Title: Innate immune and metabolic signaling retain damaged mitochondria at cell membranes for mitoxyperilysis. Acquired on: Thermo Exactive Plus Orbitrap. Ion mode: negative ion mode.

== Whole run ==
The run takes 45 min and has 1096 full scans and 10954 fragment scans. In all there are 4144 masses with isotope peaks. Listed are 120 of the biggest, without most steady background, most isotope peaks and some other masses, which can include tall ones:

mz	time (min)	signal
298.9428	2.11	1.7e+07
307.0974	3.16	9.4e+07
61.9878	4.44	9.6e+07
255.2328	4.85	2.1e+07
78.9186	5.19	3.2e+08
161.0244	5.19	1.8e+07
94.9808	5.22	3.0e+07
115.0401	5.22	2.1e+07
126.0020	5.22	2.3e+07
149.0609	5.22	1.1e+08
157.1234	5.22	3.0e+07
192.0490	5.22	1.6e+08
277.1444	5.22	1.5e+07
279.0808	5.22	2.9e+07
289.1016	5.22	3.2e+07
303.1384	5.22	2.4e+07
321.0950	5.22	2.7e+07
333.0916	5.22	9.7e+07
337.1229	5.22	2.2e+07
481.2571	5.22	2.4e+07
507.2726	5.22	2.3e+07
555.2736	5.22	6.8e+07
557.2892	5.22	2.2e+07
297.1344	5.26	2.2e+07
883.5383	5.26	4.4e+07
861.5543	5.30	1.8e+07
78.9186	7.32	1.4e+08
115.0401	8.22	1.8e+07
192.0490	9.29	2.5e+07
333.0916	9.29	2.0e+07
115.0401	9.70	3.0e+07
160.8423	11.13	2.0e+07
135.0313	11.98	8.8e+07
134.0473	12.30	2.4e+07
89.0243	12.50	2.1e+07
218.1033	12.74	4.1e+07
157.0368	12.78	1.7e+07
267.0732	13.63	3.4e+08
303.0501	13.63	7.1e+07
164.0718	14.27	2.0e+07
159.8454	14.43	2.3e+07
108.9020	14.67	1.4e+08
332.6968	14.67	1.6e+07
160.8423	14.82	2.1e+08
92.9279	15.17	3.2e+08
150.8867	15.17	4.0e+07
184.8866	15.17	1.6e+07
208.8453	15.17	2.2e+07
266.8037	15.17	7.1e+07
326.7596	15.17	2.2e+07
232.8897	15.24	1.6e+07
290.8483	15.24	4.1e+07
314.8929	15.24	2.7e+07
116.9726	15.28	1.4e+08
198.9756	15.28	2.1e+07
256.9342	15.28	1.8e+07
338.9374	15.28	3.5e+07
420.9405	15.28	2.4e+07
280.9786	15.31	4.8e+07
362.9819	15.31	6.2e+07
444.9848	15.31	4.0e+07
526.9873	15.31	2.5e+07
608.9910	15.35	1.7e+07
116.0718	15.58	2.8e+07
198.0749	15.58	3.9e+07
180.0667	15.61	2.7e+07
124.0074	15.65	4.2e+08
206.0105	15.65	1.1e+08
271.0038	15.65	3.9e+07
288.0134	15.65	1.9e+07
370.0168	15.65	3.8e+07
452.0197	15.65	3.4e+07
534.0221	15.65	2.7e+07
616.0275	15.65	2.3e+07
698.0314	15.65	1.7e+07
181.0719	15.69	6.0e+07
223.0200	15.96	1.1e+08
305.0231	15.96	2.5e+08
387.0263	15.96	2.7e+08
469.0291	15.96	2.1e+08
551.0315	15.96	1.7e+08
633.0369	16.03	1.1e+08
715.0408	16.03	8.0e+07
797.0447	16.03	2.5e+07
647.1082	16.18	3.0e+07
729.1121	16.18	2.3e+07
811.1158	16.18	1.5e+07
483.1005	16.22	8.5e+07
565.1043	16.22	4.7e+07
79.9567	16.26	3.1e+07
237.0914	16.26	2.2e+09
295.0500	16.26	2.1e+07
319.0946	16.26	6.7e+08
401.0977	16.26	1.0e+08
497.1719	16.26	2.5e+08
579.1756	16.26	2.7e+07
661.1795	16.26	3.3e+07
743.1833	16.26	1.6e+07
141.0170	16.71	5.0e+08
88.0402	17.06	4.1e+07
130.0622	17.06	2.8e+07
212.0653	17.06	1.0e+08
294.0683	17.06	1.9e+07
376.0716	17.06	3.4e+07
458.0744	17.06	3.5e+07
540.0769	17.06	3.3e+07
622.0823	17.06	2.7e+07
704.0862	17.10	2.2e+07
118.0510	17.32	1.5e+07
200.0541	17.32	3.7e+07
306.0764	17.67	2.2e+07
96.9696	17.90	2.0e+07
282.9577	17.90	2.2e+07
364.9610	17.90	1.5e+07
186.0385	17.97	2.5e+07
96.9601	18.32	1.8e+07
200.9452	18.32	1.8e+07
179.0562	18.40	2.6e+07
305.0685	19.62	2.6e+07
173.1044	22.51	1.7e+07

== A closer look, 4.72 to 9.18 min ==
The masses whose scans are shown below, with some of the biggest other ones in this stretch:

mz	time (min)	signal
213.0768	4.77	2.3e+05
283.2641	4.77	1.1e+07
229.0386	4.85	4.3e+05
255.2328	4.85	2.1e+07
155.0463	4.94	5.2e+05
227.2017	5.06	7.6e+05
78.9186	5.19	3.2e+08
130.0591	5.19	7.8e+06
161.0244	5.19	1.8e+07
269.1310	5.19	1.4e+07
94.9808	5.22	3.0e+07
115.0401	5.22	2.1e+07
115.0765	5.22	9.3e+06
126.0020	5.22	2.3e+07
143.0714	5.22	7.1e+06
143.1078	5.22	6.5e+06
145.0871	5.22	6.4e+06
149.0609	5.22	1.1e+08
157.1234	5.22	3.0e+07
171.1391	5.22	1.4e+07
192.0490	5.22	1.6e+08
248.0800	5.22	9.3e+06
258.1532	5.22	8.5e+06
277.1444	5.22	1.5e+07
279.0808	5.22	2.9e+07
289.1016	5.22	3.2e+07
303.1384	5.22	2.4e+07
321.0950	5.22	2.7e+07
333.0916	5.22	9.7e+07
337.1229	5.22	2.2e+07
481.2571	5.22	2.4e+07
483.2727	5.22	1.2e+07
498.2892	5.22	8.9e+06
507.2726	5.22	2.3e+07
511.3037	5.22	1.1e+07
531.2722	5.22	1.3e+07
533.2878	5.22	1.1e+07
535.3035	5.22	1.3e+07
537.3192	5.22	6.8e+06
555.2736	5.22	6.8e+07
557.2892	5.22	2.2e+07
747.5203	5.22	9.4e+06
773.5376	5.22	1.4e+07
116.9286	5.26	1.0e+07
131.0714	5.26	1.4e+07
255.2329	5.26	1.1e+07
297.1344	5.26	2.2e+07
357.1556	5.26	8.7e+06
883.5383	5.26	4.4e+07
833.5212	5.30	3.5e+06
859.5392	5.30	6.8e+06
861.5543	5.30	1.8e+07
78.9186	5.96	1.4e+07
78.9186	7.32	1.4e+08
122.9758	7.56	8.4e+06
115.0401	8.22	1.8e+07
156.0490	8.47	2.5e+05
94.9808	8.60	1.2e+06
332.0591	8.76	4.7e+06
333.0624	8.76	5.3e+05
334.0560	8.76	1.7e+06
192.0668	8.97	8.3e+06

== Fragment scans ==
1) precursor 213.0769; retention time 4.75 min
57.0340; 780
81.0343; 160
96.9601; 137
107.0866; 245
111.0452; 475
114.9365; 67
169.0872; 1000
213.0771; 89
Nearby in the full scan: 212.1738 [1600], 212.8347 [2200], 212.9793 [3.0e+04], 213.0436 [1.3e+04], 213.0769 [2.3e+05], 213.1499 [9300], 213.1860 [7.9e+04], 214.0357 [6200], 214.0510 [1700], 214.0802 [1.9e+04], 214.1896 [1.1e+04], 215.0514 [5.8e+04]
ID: C10H13O5-; most likely C10H14O5 as [M-H]-. No structure assigned. Estimated probability 0.87.
Peaks: m/z 213.0771 C10H13O5- (precursor); m/z 169.0872 C9H13O3-; m/z 111.0452 C6H7O2-; m/z 107.0866 C8H11-; m/z 81.0343 C5H5O-; m/z 57.0340 C3H5O-

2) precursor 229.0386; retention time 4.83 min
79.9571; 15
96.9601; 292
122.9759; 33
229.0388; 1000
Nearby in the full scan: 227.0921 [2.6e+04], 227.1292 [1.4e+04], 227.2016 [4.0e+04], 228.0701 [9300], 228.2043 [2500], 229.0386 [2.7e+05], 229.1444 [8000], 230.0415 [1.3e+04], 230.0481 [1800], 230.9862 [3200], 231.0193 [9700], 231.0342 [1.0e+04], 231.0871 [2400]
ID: The ion is C6H13O7S-. Estimated probability 0.99. Class: Organic sulfuric acids and derivatives.
Peaks: m/z 229.0388 C6H13O7S- (precursor); m/z 122.9759 C2H3O4S-; m/z 96.9601 HO4S-

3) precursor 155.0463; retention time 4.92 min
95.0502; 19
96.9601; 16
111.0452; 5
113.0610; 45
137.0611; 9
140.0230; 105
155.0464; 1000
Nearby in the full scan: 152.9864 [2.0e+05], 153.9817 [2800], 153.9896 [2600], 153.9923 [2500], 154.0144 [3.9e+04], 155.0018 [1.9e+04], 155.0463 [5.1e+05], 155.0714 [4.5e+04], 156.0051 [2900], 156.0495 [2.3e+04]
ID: C6H7N2O3-; most likely C6H8N2O3 as [M-H]-. No structure assigned. Estimated probability 0.95.
Chance of each structure for C6H8N2O3 [M-H]-: 6-methoxy-5-methyl-1H-pyrimidine-2,4-dione, COc1[nH]c(=O)[nH]c(=O)c1C: 14%; none of these: 86%
Peaks: m/z 155.0464 C6H7N2O3- (precursor); m/z 140.0230 C5H4N2O3-•

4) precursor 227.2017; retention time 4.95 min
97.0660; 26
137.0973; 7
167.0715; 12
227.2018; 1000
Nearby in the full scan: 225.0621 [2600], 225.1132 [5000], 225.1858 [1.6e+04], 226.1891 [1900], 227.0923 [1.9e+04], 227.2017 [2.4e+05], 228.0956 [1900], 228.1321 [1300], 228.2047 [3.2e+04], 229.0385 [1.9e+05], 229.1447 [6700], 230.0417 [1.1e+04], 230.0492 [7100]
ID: The ion is C14H27O2-. Estimated probability 1.00.
Peaks: m/z 227.2018 C14H27O2- (precursor); m/z 97.0660 C6H9O-

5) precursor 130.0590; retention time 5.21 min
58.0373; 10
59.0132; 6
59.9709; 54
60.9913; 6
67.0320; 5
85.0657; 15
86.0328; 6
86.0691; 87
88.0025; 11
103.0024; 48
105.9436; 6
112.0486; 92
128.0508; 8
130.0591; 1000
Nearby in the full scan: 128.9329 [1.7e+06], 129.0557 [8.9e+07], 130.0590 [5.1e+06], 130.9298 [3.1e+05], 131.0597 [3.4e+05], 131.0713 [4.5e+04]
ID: Tentative composition C6H9O3-. What was isolated is the M+1 isotope of that ion.

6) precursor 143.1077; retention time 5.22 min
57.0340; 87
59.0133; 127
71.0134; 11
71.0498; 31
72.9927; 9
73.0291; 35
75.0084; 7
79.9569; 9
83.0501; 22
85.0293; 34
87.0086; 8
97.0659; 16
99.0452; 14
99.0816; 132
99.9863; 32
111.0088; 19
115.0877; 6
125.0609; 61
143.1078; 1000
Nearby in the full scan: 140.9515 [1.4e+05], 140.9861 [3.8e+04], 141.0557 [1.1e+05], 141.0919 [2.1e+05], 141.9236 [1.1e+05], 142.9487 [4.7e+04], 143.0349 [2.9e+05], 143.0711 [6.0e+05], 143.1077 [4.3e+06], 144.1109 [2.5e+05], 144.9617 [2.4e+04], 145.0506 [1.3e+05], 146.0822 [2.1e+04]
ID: C8H15O2-; most likely C8H16O2 as [M-H]-. No structure assigned. Estimated probability 0.95.
Chance of each structure for C8H16O2 [M-H]-: Valproic acid, CCCC(CCC)C(=O)O: 23%; 2-Ethylhexanoic acid, CCCCC(CC)C(=O)O: 6%; 2,3,4-Trimethylpentanoic acid, CC(C)C(C)C(C)C(=O)O: 5%; 2,2-dimethyl-hexanoic acid, CCCCC(C)(C)C(=O)O: 3%; none of these: 63%
Peaks: m/z 143.1078 C8H15O2- (precursor); m/z 99.0816 C6H11O-; m/z 99.0452 C5H7O2-; m/z 97.0659 C6H9O-; m/z 85.0293 C4H5O2-; m/z 83.0501 C5H7O-; m/z 73.0291 C3H5O2-; m/z 71.0498 C4H7O-; m/z 71.0134 C3H3O2-; m/z 59.0133 C2H3O2-; m/z 57.0340 C3H5O-

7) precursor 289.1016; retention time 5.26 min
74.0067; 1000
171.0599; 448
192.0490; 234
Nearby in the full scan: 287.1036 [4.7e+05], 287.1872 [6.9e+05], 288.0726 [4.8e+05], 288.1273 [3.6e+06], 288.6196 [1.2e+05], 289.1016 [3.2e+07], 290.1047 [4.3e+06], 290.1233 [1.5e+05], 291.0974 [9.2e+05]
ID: C15H17N2O2S-; most likely C15H18N2O2S as [M-H]-. No structure assigned. Estimated probability 0.99.
Chance of each structure for C15H18N2O2S [M-H]-: CC1(C)CN2C(=O)C(NC(=O)Cc3ccccc3)C2S1 (in silico): 20%; none of these: 80%
Peaks: m/z 192.0490 C10H10NOS-; m/z 171.0599 C7H11N2OS-; m/z 74.0067 C2H4NS-

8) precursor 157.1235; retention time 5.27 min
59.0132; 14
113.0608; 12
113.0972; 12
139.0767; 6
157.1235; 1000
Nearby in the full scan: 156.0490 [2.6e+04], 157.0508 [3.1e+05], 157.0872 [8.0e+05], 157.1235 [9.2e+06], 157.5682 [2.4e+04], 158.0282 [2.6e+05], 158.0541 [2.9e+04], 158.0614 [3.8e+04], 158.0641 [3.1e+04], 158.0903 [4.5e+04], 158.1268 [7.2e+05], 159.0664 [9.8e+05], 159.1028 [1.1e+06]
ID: C9H17O2-; most likely C9H18O2 as [M-H]-. No structure assigned. Estimated probability 0.99. Class: Fatty Acyls.
Peaks: m/z 157.1235 C9H17O2- (precursor); m/z 113.0972 C7H13O-; m/z 113.0608 C6H9O2-; m/z 59.0132 C2H3O2-

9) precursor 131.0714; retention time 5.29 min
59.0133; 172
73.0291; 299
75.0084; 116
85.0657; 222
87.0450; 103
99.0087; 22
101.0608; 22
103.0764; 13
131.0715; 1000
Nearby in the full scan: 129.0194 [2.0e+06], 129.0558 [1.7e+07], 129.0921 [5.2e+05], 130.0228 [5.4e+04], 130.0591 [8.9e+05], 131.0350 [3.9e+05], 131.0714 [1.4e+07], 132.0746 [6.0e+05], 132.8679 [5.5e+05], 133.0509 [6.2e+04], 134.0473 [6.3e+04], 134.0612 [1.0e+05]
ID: The ion is C6H11O3-. Estimated probability 1.00.
Peaks: m/z 131.0715 C6H11O3- (precursor); m/z 103.0764 C5H11O2-; m/z 101.0608 C5H9O2-; m/z 87.0450 C4H7O2-; m/z 85.0657 C5H9O-; m/z 75.0084 C2H3O3-; m/z 73.0291 C3H5O2-; m/z 59.0133 C2H3O2-

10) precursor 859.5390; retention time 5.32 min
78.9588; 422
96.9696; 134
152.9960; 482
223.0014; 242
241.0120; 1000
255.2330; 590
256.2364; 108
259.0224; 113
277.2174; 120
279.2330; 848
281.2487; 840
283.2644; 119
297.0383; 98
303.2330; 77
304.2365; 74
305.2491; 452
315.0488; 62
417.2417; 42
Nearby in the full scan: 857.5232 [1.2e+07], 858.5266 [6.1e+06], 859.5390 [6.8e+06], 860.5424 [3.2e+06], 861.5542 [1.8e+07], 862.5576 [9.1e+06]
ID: C45H80O13P-; most likely C45H81O13P as [M-H]-. No structure assigned. Estimated probability 0.99. Class: Glycerophospholipids.
Peaks: m/z 417.2417 C21H38O6P-; m/z 315.0488 C9H16O10P-; m/z 305.2491 C20H33O2-; m/z 303.2330 C20H31O2-; m/z 297.0383 C9H14O9P-; m/z 283.2644 C18H35O2-; m/z 281.2487 C18H33O2-; m/z 279.2330 C18H31O2-; m/z 277.2174 C18H29O2-; m/z 259.0224 C6H12O9P-; m/z 255.2330 C16H31O2-; m/z 241.0120 C6H10O8P-; m/z 223.0014 C6H8O7P-; m/z 152.9960 C3H6O5P-; m/z 96.9696 H2O4P-; m/z 78.9588 O3P-

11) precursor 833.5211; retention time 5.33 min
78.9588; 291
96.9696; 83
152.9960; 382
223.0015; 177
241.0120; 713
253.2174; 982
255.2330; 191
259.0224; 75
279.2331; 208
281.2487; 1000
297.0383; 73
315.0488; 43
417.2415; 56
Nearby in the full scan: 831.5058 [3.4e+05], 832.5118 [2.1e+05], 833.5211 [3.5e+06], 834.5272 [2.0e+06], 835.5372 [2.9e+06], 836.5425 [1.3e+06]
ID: [M-H]- of PI 16:1_18:1, C43H79O13P (rule-based lipid annotation).
Peaks: m/z 417.2415 C21H38O6P-; m/z 315.0488 C9H16O10P-; m/z 297.0383 C9H14O9P-; m/z 281.2487 C18H33O2-; m/z 279.2331 C18H31O2-; m/z 259.0224 C6H12O9P-; m/z 255.2330 C16H31O2-; m/z 253.2174 C16H29O2-; m/z 241.0120 C6H10O8P-; m/z 223.0015 C6H8O7P-; m/z 152.9960 C3H6O5P-; m/z 96.9696 H2O4P-; m/z 78.9588 O3P-

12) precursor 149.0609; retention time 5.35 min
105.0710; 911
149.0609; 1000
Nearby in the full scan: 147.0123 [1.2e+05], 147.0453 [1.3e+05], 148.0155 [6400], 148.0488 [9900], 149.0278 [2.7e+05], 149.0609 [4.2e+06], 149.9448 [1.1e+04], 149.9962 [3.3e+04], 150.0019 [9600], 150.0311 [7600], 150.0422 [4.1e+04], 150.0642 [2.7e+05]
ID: C9H9O2-; most likely C9H10O2 as [M-H]-. No structure assigned. Estimated probability 0.93.
Peaks: m/z 149.0609 C9H9O2- (precursor); m/z 105.0710 C8H9-

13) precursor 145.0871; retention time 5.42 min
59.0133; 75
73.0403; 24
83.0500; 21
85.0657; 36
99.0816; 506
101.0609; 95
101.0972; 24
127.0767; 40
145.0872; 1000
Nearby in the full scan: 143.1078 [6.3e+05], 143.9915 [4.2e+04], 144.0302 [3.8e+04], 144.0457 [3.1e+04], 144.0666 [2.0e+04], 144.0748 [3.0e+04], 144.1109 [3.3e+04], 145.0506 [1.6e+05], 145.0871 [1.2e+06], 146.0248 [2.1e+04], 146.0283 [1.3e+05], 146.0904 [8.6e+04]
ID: The ion is C7H13O3-. Estimated probability 1.00.
Peaks: m/z 145.0872 C7H13O3- (precursor); m/z 127.0767 C7H11O2-; m/z 101.0972 C6H13O-; m/z 101.0609 C5H9O2-; m/z 99.0816 C6H11O-; m/z 85.0657 C5H9O-; m/z 83.0500 C5H7O-; m/z 59.0133 C2H3O2-

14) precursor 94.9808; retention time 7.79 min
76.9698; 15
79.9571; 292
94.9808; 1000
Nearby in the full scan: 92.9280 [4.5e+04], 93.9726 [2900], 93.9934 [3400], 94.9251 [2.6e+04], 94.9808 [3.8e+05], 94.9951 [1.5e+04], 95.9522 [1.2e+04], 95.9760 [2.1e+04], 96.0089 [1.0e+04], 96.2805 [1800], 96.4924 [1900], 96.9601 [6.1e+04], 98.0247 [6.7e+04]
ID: [M-H]- of CH4O3S; a weak lead is Methanesulfonic acid, CS(=O)(=O)O or something close to it. Estimated probability 0.51.
Chance of each structure for CH4O3S [M-H]-: Methanesulfonic acid, CS(=O)(=O)O: 48%; none of these: 52%
Peaks: m/z 94.9808 CH3O3S- (precursor); m/z 76.9698 CHO2S-

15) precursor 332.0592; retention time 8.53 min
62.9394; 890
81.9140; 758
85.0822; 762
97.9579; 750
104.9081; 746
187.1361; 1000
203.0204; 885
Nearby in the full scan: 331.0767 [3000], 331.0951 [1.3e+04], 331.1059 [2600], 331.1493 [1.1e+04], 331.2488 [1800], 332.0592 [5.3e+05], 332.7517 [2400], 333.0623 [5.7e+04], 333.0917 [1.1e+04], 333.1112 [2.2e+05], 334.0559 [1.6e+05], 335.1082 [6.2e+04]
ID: Tentative composition C11H15ClN5O3S-. This scan alone may not settle the call. Some main peaks are unassigned, so the spectrum may be mixed.

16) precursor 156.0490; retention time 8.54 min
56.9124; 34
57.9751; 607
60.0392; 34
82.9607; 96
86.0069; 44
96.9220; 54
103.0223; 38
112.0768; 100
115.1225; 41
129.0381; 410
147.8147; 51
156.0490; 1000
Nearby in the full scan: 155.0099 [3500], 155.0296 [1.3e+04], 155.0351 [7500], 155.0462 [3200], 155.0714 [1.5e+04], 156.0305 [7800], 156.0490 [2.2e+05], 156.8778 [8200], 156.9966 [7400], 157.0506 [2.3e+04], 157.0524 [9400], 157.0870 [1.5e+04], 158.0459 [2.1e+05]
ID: C7H10NOS-; most likely C7H11NOS as [M-H]-. No structure assigned. Estimated probability 0.89.
Peaks: m/z 156.0490 C7H10NOS- (precursor); m/z 129.0381 C6H9OS-; m/z 112.0768 C6H10NO-; m/z 103.0223 C4H7OS-; m/z 86.0069 C3H4NS-; m/z 57.9751 CNS-

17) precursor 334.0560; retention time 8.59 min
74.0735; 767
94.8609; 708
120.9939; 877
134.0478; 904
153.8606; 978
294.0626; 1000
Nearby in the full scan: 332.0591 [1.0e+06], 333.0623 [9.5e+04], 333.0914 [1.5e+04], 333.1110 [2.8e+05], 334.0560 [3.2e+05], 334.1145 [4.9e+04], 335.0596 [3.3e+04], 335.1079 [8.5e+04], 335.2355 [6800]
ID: Tentative composition C11H15ClN5O3S-. What was isolated is the M+2 isotope of that ion.

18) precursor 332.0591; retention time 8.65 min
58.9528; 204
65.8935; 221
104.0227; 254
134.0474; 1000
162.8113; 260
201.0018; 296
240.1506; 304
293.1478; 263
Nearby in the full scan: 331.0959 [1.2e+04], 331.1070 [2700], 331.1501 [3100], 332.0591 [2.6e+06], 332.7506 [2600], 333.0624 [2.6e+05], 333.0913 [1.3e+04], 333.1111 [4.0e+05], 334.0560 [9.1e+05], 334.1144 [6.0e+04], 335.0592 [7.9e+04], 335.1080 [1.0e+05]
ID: Tentatively 5'-methylthioadenosine, CSCC1OC(n2cnc3c(N)ncnc32)C(O)C1O (C11H15N5O3S, [M+Cl]-). Estimated probability 0.64.
Chance of each structure for C11H15N5O3S [M+Cl]-: 5'-methylthioadenosine, CSCC1OC(n2cnc3c(N)ncnc32)C(O)C1O: 64%; none of these: 36%
Peaks: m/z 201.0018 C8H8ClNOS-•; m/z 134.0474 C5H4N5-

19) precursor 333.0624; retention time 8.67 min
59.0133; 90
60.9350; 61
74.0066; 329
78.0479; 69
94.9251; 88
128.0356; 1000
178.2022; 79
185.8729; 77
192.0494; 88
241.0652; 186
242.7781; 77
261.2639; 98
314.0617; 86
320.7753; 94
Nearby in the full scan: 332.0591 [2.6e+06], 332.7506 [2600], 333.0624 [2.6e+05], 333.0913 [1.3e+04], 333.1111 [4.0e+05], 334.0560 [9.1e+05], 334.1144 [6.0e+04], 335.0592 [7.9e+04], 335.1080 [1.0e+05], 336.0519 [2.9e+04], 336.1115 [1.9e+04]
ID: Tentatively 5'-methylthioadenosine, CSCC1OC(n2cnc3c(N)ncnc32)C(O)C1O (C11H15N5O3S, [M+Cl]-). What was isolated is the M+1 isotope of that ion. Estimated probability 0.57. The spectrum may be mixed.

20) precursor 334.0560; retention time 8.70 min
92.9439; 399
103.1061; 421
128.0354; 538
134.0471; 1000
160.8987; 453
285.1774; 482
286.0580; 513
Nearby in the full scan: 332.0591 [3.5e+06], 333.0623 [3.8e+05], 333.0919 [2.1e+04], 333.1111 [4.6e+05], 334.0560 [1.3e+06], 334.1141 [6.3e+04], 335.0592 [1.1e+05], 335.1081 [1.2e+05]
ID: Tentatively 5'-methylthioadenosine, CSCC1OC(n2cnc3c(N)ncnc32)C(O)C1O (C11H15N5O3S, [M+Cl]-). What was isolated is the M+2 isotope of that ion. Estimated probability 0.58.

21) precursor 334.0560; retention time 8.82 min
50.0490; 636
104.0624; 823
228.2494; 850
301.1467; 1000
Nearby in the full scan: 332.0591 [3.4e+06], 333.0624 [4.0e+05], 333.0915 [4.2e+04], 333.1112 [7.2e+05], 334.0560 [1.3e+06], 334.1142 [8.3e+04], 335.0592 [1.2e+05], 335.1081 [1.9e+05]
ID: Tentative composition C11H15ClN5O3S-. What was isolated is the M+2 isotope of that ion.

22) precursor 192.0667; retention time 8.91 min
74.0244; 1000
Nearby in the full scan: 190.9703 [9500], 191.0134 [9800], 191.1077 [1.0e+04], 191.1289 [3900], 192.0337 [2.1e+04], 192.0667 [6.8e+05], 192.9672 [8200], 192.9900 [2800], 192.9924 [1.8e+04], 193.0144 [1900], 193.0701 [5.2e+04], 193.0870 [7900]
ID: [M-H]- of C10H11NO3; probably Phenylacetylglycine, O=C(O)CNC(=O)Cc1ccccc1 or a near isomer. Estimated probability 0.74.
Chance of each structure for C10H11NO3 [M-H]-: Phenylacetylglycine, O=C(O)CNC(=O)Cc1ccccc1: 40%; none of these: 60%
Peaks: m/z 74.0244 C2H4NO2-

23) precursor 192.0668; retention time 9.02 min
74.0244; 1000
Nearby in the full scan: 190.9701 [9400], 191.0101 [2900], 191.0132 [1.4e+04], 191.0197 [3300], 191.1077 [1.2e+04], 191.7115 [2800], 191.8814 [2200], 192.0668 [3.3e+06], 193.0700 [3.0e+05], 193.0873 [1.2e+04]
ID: Likely Phenylacetylglycine, O=C(O)CNC(=O)Cc1ccccc1 (C10H11NO3, [M-H]-). This scan alone may not settle the call. Estimated probability 0.73.
Chance of each structure for C10H11NO3 [M-H]-: Phenylacetylglycine, O=C(O)CNC(=O)Cc1ccccc1: 73%; none of these: 27%
Peaks: m/z 74.0244 C2H4NO2- glycinate

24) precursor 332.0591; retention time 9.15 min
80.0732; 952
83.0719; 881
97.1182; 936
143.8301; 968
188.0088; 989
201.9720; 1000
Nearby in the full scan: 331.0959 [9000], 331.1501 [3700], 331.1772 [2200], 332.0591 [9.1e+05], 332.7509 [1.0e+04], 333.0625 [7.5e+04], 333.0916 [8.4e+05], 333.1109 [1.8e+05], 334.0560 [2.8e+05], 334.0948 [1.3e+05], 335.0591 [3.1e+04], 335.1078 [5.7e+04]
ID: Tentative composition C11H15ClN5O3S-. This scan alone may not settle the call.

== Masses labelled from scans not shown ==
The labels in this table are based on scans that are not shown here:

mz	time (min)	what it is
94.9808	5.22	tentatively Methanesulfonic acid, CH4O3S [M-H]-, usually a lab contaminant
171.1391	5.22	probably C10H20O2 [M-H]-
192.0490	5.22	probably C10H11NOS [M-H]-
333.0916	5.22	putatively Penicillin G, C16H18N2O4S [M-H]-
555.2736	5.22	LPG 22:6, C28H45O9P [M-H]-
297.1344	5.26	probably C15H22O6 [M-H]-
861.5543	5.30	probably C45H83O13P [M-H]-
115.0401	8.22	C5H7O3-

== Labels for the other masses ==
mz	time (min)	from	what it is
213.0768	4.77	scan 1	probably C10H14O5 [M-H]-
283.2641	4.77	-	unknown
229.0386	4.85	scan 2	C6H13O7S-
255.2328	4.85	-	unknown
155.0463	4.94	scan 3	probably C6H8N2O3 [M-H]-
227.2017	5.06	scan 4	C14H27O2-
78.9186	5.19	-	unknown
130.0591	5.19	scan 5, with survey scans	probably an isotope peak of 129.0558
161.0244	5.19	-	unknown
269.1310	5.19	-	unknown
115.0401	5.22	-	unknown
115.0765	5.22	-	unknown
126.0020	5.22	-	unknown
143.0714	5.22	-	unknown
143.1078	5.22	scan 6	probably C8H16O2 [M-H]-
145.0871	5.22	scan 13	C7H13O3-
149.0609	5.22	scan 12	probably C9H10O2 [M-H]-
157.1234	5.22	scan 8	probably C9H18O2 [M-H]-
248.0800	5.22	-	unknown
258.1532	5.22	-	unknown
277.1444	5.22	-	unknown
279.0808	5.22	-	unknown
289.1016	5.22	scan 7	probably C15H18N2O2S [M-H]-
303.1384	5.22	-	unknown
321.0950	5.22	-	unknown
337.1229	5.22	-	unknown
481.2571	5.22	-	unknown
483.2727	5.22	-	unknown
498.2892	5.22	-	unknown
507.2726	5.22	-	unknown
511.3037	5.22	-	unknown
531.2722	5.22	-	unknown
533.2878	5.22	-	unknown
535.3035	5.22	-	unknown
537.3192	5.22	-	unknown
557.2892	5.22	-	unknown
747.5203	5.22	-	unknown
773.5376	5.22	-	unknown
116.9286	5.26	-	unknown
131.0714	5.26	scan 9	C6H11O3-
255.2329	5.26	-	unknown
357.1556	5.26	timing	probably [M+CH3COO]- of the molecule that gives 297.1344 (C15H22O6)
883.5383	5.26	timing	probably [M+Na-2H]- of the molecule that gives 861.5543 (C45H83O13P)
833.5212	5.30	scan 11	PI 16:1_18:1, C43H79O13P [M-H]-
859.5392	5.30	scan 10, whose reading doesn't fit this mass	unknown
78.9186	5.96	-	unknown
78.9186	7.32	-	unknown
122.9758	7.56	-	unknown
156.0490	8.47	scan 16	probably C7H11NOS [M-H]-
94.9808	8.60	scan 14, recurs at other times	tentatively Methanesulfonic acid or an isomer, CH4O3S [M-H]-, usually a lab contaminant (perhaps background, or a peak's tail)
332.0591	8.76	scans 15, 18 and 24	tentatively 5'-methylthioadenosine, C11H15N5O3S [M+Cl]-
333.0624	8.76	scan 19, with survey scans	probably an isotope peak of 332.0591
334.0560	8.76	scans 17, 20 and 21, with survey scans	probably an isotope peak of 332.0591
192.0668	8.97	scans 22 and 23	likely Phenylacetylglycine or an isomer, C10H11NO3 [M-H]-

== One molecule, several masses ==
- At 5.26 min, 2 masses probably come from one molecule, C15H22O6: 297.1344 [M-H]- and 357.1556 [M+CH3COO]-.
- At 5.30 min, 2 masses probably come from one molecule, C45H83O13P: 861.5543 [M-H]- and 883.5383 [M+Na-2H]-.